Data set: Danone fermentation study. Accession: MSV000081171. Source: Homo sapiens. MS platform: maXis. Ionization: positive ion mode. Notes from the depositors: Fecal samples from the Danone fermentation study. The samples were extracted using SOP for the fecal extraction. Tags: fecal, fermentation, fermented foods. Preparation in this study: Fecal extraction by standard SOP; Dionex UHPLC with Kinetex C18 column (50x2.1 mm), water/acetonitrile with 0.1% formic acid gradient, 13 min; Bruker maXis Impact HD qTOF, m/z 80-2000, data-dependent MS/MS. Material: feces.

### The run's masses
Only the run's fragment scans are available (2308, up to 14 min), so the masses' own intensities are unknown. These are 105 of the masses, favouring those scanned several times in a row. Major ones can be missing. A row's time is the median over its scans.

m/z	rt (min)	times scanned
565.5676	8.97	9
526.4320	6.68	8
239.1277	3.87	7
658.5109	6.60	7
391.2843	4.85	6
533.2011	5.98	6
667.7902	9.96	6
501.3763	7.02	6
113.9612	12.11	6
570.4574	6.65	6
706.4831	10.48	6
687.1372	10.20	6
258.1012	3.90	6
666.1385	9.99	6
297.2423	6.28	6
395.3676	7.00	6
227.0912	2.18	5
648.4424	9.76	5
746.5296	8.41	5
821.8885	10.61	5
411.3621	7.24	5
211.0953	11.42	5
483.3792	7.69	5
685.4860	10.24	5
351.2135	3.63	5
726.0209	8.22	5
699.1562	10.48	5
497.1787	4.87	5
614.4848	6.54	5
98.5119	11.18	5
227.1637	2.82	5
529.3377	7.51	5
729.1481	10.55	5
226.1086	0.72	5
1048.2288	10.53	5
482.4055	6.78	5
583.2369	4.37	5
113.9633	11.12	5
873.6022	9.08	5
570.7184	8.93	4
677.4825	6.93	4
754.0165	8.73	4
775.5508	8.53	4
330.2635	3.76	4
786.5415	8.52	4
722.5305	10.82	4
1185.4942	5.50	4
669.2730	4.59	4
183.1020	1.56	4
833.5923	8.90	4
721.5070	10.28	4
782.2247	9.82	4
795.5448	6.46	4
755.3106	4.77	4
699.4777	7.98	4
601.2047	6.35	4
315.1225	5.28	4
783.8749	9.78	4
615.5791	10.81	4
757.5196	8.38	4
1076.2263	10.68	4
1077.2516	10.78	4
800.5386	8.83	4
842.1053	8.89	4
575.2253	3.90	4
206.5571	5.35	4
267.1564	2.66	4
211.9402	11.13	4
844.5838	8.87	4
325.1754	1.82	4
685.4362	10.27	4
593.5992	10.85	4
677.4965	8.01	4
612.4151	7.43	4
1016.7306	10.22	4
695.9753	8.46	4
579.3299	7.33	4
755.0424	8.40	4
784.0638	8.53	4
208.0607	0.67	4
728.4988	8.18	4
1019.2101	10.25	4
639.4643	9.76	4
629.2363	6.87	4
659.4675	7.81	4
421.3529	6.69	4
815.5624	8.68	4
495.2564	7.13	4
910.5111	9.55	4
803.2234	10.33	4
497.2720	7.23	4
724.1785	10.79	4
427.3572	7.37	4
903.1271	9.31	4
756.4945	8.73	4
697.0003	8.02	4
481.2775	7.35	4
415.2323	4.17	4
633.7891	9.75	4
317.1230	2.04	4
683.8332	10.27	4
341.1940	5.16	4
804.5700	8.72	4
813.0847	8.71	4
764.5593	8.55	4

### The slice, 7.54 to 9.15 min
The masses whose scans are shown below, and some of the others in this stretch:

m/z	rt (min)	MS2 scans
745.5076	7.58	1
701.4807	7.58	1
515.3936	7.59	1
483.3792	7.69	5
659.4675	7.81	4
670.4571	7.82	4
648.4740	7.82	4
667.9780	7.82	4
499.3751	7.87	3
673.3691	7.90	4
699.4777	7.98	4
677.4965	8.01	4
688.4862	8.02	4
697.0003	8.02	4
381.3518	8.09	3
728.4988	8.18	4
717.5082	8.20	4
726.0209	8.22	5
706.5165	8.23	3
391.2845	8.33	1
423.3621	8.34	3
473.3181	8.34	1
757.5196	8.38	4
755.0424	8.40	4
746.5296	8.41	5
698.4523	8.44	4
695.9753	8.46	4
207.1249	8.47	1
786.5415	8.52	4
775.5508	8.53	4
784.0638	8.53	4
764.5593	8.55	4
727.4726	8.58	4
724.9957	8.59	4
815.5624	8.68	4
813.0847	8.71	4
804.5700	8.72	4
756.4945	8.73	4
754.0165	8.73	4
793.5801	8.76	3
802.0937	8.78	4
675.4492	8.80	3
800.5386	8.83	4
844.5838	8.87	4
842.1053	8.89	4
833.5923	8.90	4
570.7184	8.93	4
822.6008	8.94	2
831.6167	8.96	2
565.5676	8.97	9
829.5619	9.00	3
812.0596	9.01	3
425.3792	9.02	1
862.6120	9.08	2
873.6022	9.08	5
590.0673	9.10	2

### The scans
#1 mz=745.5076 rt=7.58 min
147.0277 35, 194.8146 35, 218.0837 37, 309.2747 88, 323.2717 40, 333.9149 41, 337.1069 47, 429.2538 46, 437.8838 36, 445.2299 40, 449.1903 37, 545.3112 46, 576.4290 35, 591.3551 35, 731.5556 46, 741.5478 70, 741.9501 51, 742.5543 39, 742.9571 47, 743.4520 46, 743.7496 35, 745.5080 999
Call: Tentative composition C38H74NaO12+. A better scan would help confirm this.

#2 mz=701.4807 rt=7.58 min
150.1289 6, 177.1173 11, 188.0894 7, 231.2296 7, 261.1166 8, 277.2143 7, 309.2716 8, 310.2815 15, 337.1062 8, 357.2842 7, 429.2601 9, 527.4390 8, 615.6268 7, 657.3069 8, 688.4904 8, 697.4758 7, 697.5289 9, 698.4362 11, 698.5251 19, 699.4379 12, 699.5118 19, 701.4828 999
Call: Tentative composition C36H70NaO11+. A better scan would help confirm this.

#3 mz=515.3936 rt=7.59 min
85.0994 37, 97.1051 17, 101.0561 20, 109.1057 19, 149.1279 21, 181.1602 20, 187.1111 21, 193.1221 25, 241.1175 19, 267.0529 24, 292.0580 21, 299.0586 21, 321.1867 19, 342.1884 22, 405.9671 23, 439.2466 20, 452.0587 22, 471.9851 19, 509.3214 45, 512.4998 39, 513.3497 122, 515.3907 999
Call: Low-mass fragments fit 149.1279 C6H17N2O2+.

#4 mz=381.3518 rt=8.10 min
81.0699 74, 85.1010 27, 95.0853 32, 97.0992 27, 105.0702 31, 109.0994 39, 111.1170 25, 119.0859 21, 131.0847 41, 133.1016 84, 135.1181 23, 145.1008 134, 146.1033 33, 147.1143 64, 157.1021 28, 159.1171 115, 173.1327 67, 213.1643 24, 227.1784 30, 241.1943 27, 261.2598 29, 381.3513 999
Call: The ion is C28H45+.
Peaks: 381.3513 precursor; 241.1943 C18H25+; 227.1784 C17H23+; 213.1643 C16H21+; 173.1327 C13H17+; 159.1171 C12H15+; 157.1021 C12H13+; 145.1008 C11H13+; 133.1016 C10H13+; 131.0847 C10H11+; 119.0859 C9H11+; 111.1170 C8H15+; 105.0702 C8H9+; 95.0853 C7H11+; 85.1010 C6H13+; 81.0699 C6H9+

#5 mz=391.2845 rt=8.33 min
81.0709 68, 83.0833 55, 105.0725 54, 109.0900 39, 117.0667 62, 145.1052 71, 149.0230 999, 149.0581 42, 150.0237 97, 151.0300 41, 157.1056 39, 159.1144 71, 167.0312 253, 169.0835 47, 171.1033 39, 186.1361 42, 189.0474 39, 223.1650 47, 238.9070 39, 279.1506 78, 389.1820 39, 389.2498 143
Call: The ion is C24H39O4+.
Peaks: 149.0230 C8H5O3+

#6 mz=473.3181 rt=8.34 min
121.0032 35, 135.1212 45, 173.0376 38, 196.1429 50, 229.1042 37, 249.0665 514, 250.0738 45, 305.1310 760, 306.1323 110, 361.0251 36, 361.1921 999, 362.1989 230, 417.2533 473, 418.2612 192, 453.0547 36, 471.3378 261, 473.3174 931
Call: Ion C29H46O3P+, likely [M+H]+ of C29H45O3P; structure open. Class: Benzene and substituted derivatives.
Candidates for C29H45O3P [M+H]+, with the chance of each: CC(C)(C)c1ccc(OP(C)(=O)Oc2ccc(C(C)(C)C)cc2C(C)(C)C)c(C(C)(C)C)c1 (25%); bis(2,4-ditert-butylphenyl) methyl phosphite, COP(Oc1ccc(C(C)(C)C)cc1C(C)(C)C)Oc1ccc(C(C)(C)C)cc1C(C)(C)C (14%); Cc1cc(C(C)(C)C)c(OP(O)Oc2ccc(C(C)(C)C)cc2C(C)(C)C)c(C(C)(C)C)c1 (11%); none of these (50%)
Peaks: 473.3174 precursor; 418.2612 C25H39O3P+•; 417.2533 C25H38O3P+; 362.1989 C21H31O3P+•; 361.1921 C21H30O3P+; 305.1310 C17H22O3P+; 249.0665 C13H14O3P+

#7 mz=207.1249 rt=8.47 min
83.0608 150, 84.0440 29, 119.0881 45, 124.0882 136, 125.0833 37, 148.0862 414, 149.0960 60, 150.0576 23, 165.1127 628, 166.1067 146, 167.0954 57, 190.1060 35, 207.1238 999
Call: Ion C10H15N4O+, likely [M+H]+ of C10H14N4O; structure open.
Peaks: 207.1238 precursor; 165.1127 C8H13N4+; 148.0862 C8H10N3+; 84.0440 C4H6NO+; 83.0608 C4H7N2+

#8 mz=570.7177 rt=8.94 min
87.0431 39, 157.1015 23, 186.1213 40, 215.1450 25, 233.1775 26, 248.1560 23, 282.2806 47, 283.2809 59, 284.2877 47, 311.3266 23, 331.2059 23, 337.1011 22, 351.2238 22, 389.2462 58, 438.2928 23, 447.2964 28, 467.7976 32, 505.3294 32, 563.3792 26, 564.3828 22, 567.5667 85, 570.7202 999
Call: Low-mass fragments fit 157.1015 C12H13+, 87.0431 C4H7O2+.

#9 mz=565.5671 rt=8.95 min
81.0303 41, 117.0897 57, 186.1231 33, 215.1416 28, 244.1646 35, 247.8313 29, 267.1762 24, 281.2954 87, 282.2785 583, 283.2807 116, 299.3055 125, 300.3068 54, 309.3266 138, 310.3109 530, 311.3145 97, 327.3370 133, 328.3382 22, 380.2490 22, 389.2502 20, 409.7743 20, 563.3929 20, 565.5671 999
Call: Likely N-[2-(hexadecanoylamino)ethyl]octadecanamide, CCCCCCCCCCCCCCCCCC(=O)NCCNC(=O)CCCCCCCCCCCCCCC or a close isomer (C36H72N2O2, [M+H]+).
Peaks: 565.5671 precursor; 327.3370 C20H43N2O+; 310.3109 C20H40NO+; 309.3266 C20H41N2+; 299.3055 C18H39N2O+; 282.2785 C18H36NO+; 281.2954 C18H37N2+

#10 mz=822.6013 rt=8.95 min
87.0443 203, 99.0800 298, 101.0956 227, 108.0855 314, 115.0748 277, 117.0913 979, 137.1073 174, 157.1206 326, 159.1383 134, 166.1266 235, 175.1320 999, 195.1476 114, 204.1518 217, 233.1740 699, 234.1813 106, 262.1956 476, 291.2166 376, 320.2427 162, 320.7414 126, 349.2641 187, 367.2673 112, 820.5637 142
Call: Low-mass fragments fit 159.1383 C9H19O2+, 137.1073 C8H13N2+, 117.0913 C6H13O2+, 87.0443 C4H7O2+.

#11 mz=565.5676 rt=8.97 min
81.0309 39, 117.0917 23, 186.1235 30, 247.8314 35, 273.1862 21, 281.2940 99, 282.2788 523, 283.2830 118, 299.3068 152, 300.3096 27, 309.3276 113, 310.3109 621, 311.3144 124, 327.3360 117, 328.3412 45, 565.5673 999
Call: Likely N-[2-(hexadecanoylamino)ethyl]octadecanamide, CCCCCCCCCCCCCCCCCC(=O)NCCNC(=O)CCCCCCCCCCCCCCC or a close isomer (C36H72N2O2, [M+H]+).
Peaks: 565.5673 precursor; 327.3360 C20H43N2O+; 310.3109 C20H40NO+; 309.3276 C20H41N2+; 299.3068 C18H39N2O+; 282.2788 C18H36NO+; 281.2940 C18H37N2+

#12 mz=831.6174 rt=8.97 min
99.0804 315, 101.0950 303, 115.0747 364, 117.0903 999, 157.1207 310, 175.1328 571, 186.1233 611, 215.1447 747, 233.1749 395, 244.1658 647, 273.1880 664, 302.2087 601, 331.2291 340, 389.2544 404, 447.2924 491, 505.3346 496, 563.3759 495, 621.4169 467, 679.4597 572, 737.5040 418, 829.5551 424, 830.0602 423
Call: No annotation.

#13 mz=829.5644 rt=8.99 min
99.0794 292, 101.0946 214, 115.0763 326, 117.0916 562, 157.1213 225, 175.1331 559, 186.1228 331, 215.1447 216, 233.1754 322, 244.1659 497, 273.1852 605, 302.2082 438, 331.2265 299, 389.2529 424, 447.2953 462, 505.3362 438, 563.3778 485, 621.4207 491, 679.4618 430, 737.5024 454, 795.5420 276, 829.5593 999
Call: Low-mass fragments fit 117.0916 C6H13O2+.

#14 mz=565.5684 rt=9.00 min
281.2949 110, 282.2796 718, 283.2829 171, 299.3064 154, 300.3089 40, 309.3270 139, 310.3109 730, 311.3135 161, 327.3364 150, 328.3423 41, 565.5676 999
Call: Likely N-[2-(hexadecanoylamino)ethyl]octadecanamide, CCCCCCCCCCCCCCCCCC(=O)NCCNC(=O)CCCCCCCCCCCCCCC or a close isomer (C36H72N2O2, [M+H]+). Class: Fatty Acyls.
Peaks: 565.5676 precursor; 327.3364 C20H43N2O+; 310.3109 C20H40NO+; 309.3270 C20H41N2+; 299.3064 C18H39N2O+; 282.2796 C18H36NO+; 281.2949 C18H37N2+

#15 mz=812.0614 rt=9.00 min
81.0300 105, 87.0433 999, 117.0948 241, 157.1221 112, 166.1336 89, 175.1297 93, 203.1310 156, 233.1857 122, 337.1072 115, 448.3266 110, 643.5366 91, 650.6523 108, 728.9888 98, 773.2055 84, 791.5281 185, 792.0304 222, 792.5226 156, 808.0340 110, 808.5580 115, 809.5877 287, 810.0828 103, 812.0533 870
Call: Low-mass fragments fit 166.1336 C9H16N3+, 87.0433 C4H7O2+.

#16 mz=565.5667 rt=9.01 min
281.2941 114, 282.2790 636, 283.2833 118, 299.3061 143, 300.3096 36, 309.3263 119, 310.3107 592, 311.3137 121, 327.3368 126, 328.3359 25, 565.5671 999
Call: Likely N-[2-(hexadecanoylamino)ethyl]octadecanamide, CCCCCCCCCCCCCCCCCC(=O)NCCNC(=O)CCCCCCCCCCCCCCC or a close isomer (C36H72N2O2, [M+H]+).
Peaks: 565.5671 precursor; 327.3368 C20H43N2O+; 310.3107 C20H40NO+; 309.3263 C20H41N2+; 299.3061 C18H39N2O+; 282.2790 C18H36NO+; 281.2941 C18H37N2+

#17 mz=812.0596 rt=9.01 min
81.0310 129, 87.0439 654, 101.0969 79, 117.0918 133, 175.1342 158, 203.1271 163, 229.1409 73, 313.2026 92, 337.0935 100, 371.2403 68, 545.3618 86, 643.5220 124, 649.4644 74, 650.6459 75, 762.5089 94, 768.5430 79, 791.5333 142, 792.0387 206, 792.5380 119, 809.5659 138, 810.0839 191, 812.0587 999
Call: Low-mass fragments fit 117.0918 C6H13O2+, 101.0969 C6H13O+, 87.0439 C4H7O2+.

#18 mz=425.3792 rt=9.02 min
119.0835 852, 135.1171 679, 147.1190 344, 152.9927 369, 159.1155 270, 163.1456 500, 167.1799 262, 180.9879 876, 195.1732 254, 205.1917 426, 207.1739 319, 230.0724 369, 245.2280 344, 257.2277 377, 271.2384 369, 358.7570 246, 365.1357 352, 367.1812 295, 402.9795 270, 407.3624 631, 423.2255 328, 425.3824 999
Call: Low-mass fragments fit 167.1799 C12H23+, 135.1171 C10H15+.

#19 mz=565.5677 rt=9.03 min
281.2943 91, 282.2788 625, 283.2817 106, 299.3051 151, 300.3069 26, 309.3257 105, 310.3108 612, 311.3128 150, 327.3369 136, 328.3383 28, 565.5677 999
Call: Likely N-[2-(hexadecanoylamino)ethyl]octadecanamide, CCCCCCCCCCCCCCCCCC(=O)NCCNC(=O)CCCCCCCCCCCCCCC or a close isomer (C36H72N2O2, [M+H]+).
Peaks: 565.5677 precursor; 327.3369 C20H43N2O+; 310.3108 C20H40NO+; 309.3257 C20H41N2+; 299.3051 C18H39N2O+; 282.2788 C18H36NO+; 281.2943 C18H37N2+

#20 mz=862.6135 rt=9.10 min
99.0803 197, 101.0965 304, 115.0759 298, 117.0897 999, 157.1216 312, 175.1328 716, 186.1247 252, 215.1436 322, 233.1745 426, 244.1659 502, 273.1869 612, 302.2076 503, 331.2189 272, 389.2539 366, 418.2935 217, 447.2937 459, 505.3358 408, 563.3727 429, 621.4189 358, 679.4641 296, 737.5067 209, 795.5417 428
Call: Low-mass fragments fit 115.0759 C6H11O2+, 101.0965 C6H13O+.

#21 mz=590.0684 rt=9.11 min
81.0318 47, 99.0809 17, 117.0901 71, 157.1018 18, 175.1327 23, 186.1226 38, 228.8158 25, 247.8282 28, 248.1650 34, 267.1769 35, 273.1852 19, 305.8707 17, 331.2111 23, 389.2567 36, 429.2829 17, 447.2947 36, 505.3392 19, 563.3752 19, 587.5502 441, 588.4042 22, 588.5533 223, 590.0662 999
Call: Reads as inorganic or metal-containing ion.

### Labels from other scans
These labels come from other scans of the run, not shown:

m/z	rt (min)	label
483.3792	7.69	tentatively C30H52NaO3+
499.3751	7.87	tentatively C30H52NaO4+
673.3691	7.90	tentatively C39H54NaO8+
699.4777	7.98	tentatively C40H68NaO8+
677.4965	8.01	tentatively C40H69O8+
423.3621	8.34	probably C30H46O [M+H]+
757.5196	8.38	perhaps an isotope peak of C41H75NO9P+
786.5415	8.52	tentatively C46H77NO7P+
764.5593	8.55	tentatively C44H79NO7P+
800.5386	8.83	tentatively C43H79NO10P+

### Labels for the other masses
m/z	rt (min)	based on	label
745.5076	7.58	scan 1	tentatively C38H74NaO12+
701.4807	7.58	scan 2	tentatively C36H70NaO11+
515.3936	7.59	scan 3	no label
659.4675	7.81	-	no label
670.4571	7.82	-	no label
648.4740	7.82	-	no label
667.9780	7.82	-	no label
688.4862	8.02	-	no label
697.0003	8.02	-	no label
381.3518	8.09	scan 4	C28H45+
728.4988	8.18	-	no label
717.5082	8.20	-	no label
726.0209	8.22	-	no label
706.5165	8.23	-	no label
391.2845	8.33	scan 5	C24H39O4+
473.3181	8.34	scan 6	probably C29H45O3P [M+H]+
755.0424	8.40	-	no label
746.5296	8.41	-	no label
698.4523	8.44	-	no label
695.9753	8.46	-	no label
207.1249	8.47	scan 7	probably C10H14N4O [M+H]+
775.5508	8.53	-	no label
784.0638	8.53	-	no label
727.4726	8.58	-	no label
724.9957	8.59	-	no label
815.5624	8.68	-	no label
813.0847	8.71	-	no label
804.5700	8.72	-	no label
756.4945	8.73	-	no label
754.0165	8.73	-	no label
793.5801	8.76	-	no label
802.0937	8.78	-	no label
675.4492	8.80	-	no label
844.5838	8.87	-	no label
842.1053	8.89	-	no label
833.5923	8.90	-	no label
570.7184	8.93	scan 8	no label
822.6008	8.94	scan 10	no label
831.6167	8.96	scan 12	no label
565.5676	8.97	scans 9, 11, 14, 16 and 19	likely N-[2-(hexadecanoylamino)ethyl]octadecanamide or an isomer, C36H72N2O2 [M+H]+, usually a lab contaminant
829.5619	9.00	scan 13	no label
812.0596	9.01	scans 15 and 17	no label
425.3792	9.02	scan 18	no label
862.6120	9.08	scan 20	no label
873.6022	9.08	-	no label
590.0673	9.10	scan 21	probably an inorganic or metal-containing ion